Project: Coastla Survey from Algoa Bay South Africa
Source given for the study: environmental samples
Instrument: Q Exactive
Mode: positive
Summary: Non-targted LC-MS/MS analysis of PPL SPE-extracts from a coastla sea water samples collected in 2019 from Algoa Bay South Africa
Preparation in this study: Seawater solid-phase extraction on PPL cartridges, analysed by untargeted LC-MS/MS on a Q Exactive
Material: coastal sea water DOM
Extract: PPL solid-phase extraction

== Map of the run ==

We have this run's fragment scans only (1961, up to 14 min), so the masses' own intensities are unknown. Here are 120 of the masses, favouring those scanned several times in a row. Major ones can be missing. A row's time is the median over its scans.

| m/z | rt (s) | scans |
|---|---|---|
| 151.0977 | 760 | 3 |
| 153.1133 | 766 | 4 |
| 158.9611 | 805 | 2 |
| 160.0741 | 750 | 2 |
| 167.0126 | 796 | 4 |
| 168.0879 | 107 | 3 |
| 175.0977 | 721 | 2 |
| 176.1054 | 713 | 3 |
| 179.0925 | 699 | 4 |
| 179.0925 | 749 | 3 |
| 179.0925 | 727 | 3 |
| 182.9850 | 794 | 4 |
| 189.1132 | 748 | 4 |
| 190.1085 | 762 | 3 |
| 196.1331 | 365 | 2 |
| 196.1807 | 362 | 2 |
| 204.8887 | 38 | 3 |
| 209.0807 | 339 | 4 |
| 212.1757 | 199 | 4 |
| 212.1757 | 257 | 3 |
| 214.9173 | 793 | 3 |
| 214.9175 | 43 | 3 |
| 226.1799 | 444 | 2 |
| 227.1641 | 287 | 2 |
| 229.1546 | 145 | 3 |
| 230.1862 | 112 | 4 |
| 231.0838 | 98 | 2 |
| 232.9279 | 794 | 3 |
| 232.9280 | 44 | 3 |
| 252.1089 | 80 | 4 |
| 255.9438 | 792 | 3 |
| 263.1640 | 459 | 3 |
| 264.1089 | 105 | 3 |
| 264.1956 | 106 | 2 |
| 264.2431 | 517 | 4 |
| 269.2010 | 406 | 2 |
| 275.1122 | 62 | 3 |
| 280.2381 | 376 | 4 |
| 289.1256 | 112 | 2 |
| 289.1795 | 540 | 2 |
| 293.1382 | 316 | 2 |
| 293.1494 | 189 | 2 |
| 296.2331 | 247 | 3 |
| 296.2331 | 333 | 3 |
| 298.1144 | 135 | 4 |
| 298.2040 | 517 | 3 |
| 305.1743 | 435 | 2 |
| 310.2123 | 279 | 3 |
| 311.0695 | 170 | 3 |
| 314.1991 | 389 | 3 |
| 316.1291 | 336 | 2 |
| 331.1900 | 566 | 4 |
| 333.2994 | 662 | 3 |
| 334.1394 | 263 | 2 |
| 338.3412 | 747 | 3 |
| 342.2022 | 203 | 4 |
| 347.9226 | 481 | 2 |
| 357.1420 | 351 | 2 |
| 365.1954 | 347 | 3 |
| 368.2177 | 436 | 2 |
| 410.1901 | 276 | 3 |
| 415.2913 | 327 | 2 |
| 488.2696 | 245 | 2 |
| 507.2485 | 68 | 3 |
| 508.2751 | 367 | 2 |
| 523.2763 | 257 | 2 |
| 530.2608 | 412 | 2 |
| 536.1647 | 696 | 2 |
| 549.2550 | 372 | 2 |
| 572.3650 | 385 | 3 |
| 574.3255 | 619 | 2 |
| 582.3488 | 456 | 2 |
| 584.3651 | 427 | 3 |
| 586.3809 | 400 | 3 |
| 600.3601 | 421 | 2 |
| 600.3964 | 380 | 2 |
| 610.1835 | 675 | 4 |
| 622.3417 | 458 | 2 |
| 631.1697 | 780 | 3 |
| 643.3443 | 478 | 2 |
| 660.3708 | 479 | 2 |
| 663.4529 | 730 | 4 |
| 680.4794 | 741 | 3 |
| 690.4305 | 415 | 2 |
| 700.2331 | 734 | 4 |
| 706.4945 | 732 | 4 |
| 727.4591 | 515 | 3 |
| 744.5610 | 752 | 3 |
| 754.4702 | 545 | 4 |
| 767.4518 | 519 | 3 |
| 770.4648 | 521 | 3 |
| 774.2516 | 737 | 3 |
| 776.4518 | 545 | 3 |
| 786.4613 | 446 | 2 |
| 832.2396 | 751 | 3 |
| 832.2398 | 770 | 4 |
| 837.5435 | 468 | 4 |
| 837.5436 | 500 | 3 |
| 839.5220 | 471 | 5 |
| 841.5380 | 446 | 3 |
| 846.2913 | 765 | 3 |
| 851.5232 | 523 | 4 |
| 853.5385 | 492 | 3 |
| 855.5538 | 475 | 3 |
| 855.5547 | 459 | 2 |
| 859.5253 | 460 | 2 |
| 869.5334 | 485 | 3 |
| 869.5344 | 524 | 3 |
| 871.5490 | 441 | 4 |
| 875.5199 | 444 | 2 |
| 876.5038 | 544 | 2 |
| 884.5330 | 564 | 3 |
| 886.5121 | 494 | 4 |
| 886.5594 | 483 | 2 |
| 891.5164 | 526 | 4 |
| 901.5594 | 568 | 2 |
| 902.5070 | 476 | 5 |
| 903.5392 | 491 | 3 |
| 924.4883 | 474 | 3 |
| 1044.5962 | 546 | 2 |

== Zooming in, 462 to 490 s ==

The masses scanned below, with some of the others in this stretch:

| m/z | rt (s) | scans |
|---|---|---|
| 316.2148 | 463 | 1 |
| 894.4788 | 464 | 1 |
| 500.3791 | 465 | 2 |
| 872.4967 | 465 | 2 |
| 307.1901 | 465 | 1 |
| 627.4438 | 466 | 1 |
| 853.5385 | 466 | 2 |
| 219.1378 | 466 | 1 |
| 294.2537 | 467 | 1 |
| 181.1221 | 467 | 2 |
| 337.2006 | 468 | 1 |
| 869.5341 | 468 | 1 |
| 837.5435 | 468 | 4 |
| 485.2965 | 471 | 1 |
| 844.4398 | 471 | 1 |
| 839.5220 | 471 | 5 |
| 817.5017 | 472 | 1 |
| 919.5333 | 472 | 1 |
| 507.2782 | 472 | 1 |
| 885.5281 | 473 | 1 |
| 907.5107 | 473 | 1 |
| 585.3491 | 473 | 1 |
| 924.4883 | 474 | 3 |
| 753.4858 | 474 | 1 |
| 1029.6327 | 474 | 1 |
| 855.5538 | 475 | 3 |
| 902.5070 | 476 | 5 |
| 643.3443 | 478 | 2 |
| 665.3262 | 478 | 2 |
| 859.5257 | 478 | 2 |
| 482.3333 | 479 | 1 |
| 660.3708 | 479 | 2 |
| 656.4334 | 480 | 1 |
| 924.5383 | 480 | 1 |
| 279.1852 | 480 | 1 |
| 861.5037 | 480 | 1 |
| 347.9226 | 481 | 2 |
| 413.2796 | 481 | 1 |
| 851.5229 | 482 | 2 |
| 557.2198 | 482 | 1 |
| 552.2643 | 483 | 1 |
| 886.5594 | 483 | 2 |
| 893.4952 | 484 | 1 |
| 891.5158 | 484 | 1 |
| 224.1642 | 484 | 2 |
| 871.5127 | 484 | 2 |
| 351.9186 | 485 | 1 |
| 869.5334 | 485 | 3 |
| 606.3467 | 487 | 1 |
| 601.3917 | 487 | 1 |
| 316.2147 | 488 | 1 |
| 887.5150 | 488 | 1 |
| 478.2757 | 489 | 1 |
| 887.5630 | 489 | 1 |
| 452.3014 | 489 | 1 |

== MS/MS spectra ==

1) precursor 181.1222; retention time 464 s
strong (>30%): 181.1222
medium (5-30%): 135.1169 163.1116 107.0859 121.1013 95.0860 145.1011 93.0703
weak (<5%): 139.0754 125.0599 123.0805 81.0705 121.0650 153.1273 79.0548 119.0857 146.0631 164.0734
[M+H]+ of Dihydroactinidiolide (C11H16O2); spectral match. CC1(C)CCCC2(C)OC(=O)C=C12.
Peak assignments: 79.0548 C6H7+; 81.0705 C6H9+; 93.0703 C7H9+; 95.0860 C7H11+; 107.0859 C8H11+; 119.0857 C9H11+; 121.0650 C8H9O+; 121.1013 C9H13+; 123.0805 C8H11O+; 125.0599 C7H9O2+; 135.1169 C10H15+; 139.0754 C8H11O2+; 145.1011 C11H13+; 153.1273 C10H17O+; 163.1116 C11H15O+; 181.1222 C11H17O2+ precursor

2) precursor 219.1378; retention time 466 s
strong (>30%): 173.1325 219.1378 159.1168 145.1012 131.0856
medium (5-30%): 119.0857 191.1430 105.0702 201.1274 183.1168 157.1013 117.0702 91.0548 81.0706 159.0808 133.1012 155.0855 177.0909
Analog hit: Dehydrocostus lactone | C=C1C(=O)OC2C1CCC(=C)C1CCC(=C)C12 | [M+H]+ | delta -12.0000 | -C. (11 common, 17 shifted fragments) Formula C14H18O2, [M+H]+. Treat the relationship as a lead only.
Peak assignments: 81.0706 C6H9+; 91.0548 C7H7+; 105.0702 C8H9+; 117.0702 C9H9+; 119.0857 C9H11+; 131.0856 C10H11+; 133.1012 C10H13+; 145.1012 C11H13+; 155.0855 C12H11+; 157.1013 C12H13+; 159.0808 C11H11O+; 159.1168 C12H15+; 173.1325 C13H17+; 177.0909 C11H13O2+; 183.1168 C14H15+; 191.1430 C13H19O+; 201.1274 C14H17O+; 219.1378 C14H19O2+ precursor

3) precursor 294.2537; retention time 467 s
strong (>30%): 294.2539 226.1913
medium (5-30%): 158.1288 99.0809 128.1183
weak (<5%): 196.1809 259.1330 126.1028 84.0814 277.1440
Ion C17H32N3O+, likely [M+H]+ of C17H31N3O; structure open. Confidence 0.79.
Peak assignments: 84.0814 C5H10N+; 99.0809 C6H11O+; 126.1028 C6H12N3+; 128.1183 C6H14N3+; 158.1288 C7H16N3O+; 196.1809 C11H22N3+; 226.1913 C12H24N3O+; 294.2539 C17H32N3O+ precursor

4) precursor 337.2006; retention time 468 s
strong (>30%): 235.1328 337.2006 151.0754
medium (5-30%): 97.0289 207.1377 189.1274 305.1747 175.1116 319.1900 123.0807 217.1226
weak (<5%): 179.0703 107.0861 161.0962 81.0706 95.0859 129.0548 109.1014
Ion formula C19H29O5+; adduct and structure open. Confidence 1.00.
Peak assignments: 81.0706 C6H9+; 95.0859 C7H11+; 97.0289 C5H5O2+; 107.0861 C8H11+; 123.0807 C8H11O+; 129.0548 C6H9O3+; 151.0754 C9H11O2+; 161.0962 C11H13O+; 175.1116 C12H15O+; 179.0703 C10H11O3+; 189.1274 C13H17O+; 207.1377 C13H19O2+; 217.1226 C14H17O2+; 235.1328 C14H19O3+; 305.1747 C18H25O4+; 319.1900 C19H27O4+; 337.2006 C19H29O5+ precursor

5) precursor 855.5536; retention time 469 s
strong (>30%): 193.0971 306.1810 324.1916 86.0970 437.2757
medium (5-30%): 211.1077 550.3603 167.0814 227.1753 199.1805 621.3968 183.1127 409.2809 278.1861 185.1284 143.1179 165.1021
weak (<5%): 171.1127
Low-mass fragments fit 143.1179 C7H15N2O+, 86.0970 C5H12N+. Commonly read as 86.0970 (leucine or isoleucine immonium), though other structures fit.

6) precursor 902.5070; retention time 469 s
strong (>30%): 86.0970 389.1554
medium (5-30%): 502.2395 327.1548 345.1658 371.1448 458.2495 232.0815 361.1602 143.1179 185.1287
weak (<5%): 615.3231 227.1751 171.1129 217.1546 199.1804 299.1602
Low-mass fragments fit 143.1179 C7H15N2O+, 86.0970 C5H12N+. Commonly read as 86.0970 (leucine or isoleucine immonium), though other structures fit.

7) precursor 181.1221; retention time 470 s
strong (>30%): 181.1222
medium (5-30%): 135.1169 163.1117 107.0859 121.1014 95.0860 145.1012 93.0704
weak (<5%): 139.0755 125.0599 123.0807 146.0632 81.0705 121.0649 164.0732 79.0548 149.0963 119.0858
Neutral formula C11H16O2 ([M+H]+); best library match Dihydroactinidiolide, SMILES CC1(C)CCCC2(C)OC(=O)C=C12.
Peak assignments: 79.0548 C6H7+; 81.0705 C6H9+; 93.0704 C7H9+; 95.0860 C7H11+; 107.0859 C8H11+; 119.0858 C9H11+; 121.0649 C8H9O+; 121.1014 C9H13+; 123.0807 C8H11O+; 125.0599 C7H9O2+; 135.1169 C10H15+; 139.0755 C8H11O2+; 145.1012 C11H13+; 163.1117 C11H15O+; 181.1222 C11H17O2+ precursor

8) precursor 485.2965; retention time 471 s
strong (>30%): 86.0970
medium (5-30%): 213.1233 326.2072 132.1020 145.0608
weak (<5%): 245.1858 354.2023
Tentative composition C23H41N4O7+. Confidence 0.73.
Peak assignments: 86.0970 C5H12N+; 132.1020 C6H14NO2+; 145.0608 C5H9N2O3+; 213.1233 C10H17N2O3+; 245.1858 C12H25N2O3+; 326.2072 C16H28N3O4+

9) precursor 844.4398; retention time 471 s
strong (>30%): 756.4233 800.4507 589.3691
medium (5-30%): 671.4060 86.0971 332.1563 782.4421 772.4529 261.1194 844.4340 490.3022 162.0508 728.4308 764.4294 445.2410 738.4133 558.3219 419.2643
Neutral losses: CO2 to 800.4507. Low-mass fragments fit 86.0971 C5H12N+. Commonly read as 86.0971 (leucine or isoleucine immonium), though other structures fit.

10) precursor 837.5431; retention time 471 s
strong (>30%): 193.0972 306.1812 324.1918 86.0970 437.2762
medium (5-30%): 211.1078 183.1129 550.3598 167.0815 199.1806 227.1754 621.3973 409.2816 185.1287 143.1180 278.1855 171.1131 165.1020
Low-mass fragments fit 171.1131 C8H15N2O2+, 167.0815 C8H11N2O2+, 143.1180 C7H15N2O+, 86.0970 C5H12N+. Commonly read as 86.0970 (leucine or isoleucine immonium), though other structures fit.

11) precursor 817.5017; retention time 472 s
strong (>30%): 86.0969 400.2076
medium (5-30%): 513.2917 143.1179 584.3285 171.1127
Low-mass fragments fit 143.1179 C7H15N2O+, 86.0969 C5H12N+. Commonly read as 86.0969 (leucine or isoleucine immonium), though other structures fit.

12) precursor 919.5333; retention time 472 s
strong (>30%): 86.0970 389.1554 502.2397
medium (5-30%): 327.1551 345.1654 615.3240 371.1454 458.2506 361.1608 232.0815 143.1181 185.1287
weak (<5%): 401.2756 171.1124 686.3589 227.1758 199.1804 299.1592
Low-mass fragments fit 143.1181 C7H15N2O+, 86.0970 C5H12N+. Commonly read as 86.0970 (leucine or isoleucine immonium), though other structures fit.

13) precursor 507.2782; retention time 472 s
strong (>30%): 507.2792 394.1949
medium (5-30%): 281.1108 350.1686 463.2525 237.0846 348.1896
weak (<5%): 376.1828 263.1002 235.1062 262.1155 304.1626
Tentative composition C23H40N4NaO7+. This ion alone may not settle the call. Confidence 0.71.
Peak assignments: 237.0846 C9H14N2NaO4+; 348.1896 C16H27N3NaO4+; 350.1686 C15H25N3NaO5+; 394.1949 C17H29N3NaO6+; 463.2525 C21H36N4NaO6+; 507.2792 C23H40N4NaO7+ precursor

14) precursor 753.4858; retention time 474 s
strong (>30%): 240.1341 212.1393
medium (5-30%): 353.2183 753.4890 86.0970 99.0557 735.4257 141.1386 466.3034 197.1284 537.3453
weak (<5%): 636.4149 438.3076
Low-mass fragments fit 141.1386 C8H17N2+, 99.0557 C4H7N2O+, 86.0970 C5H12N+.

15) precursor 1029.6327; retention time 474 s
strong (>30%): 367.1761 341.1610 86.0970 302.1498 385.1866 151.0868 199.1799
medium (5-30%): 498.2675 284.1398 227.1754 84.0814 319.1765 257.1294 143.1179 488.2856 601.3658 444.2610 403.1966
Low-mass fragments fit 151.0868 C8H11N2O+, 143.1179 C7H15N2O+, 86.0970 C5H12N+, 84.0814 C5H10N+. Commonly read as 86.0970 (leucine or isoleucine immonium), 84.0814 (lysine or pipecolate immonium), though other structures fit.

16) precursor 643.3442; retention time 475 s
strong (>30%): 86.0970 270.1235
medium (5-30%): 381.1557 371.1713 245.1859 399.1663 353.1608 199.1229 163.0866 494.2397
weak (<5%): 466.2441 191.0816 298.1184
Tentative composition C32H47N6O8+. Confidence 0.51.
Peak assignments: 86.0970 C5H12N+; 163.0866 C9H11N2O+; 191.0816 C10H11N2O2+; 199.1229 C13H15N2+; 245.1859 C12H25N2O3+; 270.1235 C15H16N3O2+; 298.1184 C16H16N3O3+; 399.1663 C20H23N4O5+; 466.2441 C24H36NO8+; 494.2397 C26H32N5O5+

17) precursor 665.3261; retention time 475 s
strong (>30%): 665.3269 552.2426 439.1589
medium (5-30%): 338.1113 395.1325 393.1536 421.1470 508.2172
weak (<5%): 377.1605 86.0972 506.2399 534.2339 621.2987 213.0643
Ion C32H46N6NaO8+, likely [M+Na]+ of C32H46N6O8; structure open. Confidence 0.98.
Peak assignments: 86.0972 C5H12N+; 421.1470 C17H21N6O7+; 508.2172 C24H31N5NaO6+; 534.2339 C26H33N5NaO6+; 552.2426 C26H35N5NaO7+; 665.3269 C32H46N6NaO8+ precursor

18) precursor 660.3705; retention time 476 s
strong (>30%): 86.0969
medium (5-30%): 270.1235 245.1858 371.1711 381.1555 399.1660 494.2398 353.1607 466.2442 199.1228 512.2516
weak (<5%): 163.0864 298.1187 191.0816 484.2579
Comes out with scan 17, and the two masses fit one molecule, C32H46N6O8, as [M+Na]+ there and [M+NH4]+ here. The ion is then C32H50N7O8+.
Peak assignments: 86.0969 C5H12N+; 163.0864 C9H11N2O+; 191.0816 C10H11N2O2+; 199.1228 C13H15N2+; 245.1858 C12H25N2O3+; 270.1235 C15H16N3O2+; 298.1187 C16H16N3O3+; 466.2442 C24H36NO8+; 494.2398 C23H34N4O8+•; 512.2516 C26H34N5O6+

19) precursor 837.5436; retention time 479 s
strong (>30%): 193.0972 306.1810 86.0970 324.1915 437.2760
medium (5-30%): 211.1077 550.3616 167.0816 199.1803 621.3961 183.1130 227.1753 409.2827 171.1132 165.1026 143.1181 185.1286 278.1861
Low-mass fragments fit 171.1132 C8H15N2O2+, 167.0816 C8H11N2O2+, 165.1026 C9H13N2O+, 143.1181 C7H15N2O+, 86.0970 C5H12N+. Commonly read as 86.0970 (leucine or isoleucine immonium), though other structures fit.

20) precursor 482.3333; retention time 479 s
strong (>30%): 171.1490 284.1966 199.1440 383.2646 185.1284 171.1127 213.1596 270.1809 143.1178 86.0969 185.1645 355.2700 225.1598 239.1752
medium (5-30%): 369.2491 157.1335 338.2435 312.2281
Ion C24H44N5O5+, likely [M+H]+ of C24H43N5O5; structure open. Confidence 0.99.
Peak assignments: 86.0969 C5H12N+; 143.1178 C7H15N2O+; 157.1335 C8H17N2O+; 171.1127 C8H15N2O2+; 171.1490 C9H19N2O+; 185.1284 C9H17N2O2+; 185.1645 C10H21N2O+; 199.1440 C10H19N2O2+; 213.1596 C11H21N2O2+; 225.1598 C12H21N2O2+; 239.1752 C13H23N2O2+; 270.1809 C13H24N3O3+; 284.1966 C14H26N3O3+; 312.2281 C16H30N3O3+; 338.2435 C18H32N3O3+; 355.2700 C18H35N4O3+

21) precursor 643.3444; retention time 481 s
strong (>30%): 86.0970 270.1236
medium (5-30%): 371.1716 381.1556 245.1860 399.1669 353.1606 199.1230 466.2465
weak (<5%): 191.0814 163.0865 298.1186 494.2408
Comes out with scan 17, and the two masses fit one molecule, C32H46N6O8, as [M+Na]+ there and [M+H]+ here. The ion is then C32H47N6O8+.
Peak assignments: 86.0970 C5H12N+; 163.0865 C9H11N2O+; 191.0814 C10H11N2O2+; 199.1230 C13H15N2+; 245.1860 C12H25N2O3+; 270.1236 C15H16N3O2+; 298.1186 C16H16N3O3+; 399.1669 C20H23N4O5+; 466.2465 C25H32N5O4+; 494.2408 C26H32N5O5+

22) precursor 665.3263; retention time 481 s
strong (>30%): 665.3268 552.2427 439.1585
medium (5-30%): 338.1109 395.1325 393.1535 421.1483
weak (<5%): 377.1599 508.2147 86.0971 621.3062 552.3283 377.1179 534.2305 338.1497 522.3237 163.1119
Ion C32H46N6NaO8+, likely [M+Na]+ of C32H46N6O8; structure open. Confidence 0.98.
Peak assignments: 86.0971 C5H12N+; 377.1179 C13H18N6NaO6+; 552.2427 C26H35N5NaO7+; 665.3268 C32H46N6NaO8+ precursor

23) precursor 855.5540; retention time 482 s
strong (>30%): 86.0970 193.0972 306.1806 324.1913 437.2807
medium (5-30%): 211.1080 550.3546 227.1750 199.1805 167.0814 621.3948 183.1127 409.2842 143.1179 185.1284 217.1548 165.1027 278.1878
Low-mass fragments fit 165.1027 C9H13N2O+, 143.1179 C7H15N2O+, 86.0970 C5H12N+. Commonly read as 86.0970 (leucine or isoleucine immonium), though other structures fit.

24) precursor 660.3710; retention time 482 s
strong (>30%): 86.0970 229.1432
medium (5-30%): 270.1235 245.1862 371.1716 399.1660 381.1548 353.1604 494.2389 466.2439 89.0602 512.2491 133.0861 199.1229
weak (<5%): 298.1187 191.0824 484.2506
Appears at about the same time as scan 17, and together they fit one molecule, C32H46N6O8, as [M+Na]+ there and [M+NH4]+ here. The ion is then C32H50N7O8+.
Peak assignments: 86.0970 C5H12N+; 191.0824 C10H11N2O2+; 199.1229 C13H15N2+; 229.1432 C12H21O4+; 245.1862 C12H25N2O3+; 270.1235 C15H16N3O2+; 298.1187 C16H16N3O3+; 381.1548 C19H25O8+; 466.2439 C24H36NO8+; 494.2389 C23H34N4O8+•; 512.2491 C21H34N7O8+

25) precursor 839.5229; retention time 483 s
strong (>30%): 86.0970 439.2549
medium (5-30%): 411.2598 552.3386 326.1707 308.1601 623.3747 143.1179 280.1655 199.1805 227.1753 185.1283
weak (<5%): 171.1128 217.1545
Low-mass fragments fit 143.1179 C7H15N2O+, 86.0970 C5H12N+. Commonly read as 86.0970 (leucine or isoleucine immonium), though other structures fit.

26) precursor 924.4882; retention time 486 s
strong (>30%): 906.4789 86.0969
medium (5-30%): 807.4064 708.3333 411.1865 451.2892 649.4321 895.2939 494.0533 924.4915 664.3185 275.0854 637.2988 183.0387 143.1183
Neutral losses: H2O to 906.4789. Low-mass fragments fit 143.1183 C7H15N2O+, 86.0969 C5H12N+. Commonly read as 86.0969 (leucine or isoleucine immonium), though other structures fit.

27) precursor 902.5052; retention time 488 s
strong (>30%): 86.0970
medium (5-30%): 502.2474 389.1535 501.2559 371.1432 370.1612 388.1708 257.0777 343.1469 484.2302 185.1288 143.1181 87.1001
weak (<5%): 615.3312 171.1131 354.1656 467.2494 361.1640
Low-mass fragments fit 143.1181 C7H15N2O+, 86.0970 C5H12N+. Commonly read as 86.0970 (leucine or isoleucine immonium), though other structures fit.

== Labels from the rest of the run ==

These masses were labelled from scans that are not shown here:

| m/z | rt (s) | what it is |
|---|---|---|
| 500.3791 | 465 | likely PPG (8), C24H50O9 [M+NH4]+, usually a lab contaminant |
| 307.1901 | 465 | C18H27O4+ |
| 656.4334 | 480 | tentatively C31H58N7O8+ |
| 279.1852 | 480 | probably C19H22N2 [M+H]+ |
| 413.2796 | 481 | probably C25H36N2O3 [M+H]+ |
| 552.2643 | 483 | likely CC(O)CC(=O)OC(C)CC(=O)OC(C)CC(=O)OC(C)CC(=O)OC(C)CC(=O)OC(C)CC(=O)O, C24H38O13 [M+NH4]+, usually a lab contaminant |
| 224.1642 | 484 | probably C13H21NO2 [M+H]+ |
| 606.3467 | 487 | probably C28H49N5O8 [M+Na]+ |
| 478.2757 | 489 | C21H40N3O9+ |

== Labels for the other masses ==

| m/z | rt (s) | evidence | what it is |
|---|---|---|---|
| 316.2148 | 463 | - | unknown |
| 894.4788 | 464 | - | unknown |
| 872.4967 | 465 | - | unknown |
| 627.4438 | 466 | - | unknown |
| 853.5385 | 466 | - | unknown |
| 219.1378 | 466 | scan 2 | probably C14H18O2 [M+H]+ |
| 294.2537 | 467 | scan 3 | probably C17H31N3O [M+H]+ |
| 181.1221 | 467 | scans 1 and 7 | putatively Dihydroactinidiolide, C11H16O2 [M+H]+ |
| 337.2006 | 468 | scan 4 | C19H29O5+ |
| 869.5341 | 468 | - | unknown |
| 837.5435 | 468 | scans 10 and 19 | unknown |
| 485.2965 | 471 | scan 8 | tentatively C23H41N4O7+ |
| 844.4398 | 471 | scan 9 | unknown |
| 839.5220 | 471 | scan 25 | unknown |
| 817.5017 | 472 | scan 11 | unknown |
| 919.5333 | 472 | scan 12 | unknown |
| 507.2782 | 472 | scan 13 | tentatively C23H40N4NaO7+ |
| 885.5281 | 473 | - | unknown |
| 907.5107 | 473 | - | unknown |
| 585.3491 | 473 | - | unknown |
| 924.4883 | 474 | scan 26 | unknown |
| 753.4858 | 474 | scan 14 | unknown |
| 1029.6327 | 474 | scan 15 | unknown |
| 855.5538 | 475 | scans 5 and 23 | unknown |
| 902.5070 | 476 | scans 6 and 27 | unknown |
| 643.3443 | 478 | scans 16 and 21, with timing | probably [M+H]+ of the molecule that gives 660.3708 (C32H46N6O8) |
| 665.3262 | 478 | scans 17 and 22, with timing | probably [M+Na]+ of the molecule that gives 660.3708 (C32H46N6O8) |
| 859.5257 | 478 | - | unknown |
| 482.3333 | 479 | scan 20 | probably C24H43N5O5 [M+H]+ |
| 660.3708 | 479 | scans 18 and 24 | probably C32H46N6O8 [M+NH4]+ |
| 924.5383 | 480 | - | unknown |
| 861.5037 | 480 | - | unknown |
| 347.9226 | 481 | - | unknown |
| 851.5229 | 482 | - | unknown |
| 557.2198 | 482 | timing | probably [M+Na]+ of the molecule that gives 552.2643 (C24H38O13), usually a lab contaminant |
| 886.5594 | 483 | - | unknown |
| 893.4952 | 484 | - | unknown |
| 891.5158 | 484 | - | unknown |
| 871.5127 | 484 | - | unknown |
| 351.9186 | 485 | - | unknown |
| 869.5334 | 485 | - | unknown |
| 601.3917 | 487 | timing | probably [M+NH4]+ of the molecule that gives 606.3467 (C28H49N5O8) |
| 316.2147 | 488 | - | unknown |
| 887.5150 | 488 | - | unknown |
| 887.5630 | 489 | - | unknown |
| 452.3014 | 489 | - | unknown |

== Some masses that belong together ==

- At 479 s, 3 masses probably come from one molecule, C32H46N6O8: 660.3708 [M+NH4]+, 643.3443 [M+H]+ and 665.3262 [M+Na]+.
- At 483 s, 2 masses probably come from one molecule, likely CC(O)CC(=O)OC(C)CC(=O)OC(C)CC(=O)OC(C)CC(=O)OC(C)CC(=O)OC(C)CC(=O)O (C24H38O13), usually a lab contaminant: 552.2643 [M+NH4]+ and 557.2198 [M+Na]+.
- At 487 s, 2 masses probably come from one molecule, C28H49N5O8: 606.3467 [M+Na]+ and 601.3917 [M+NH4]+.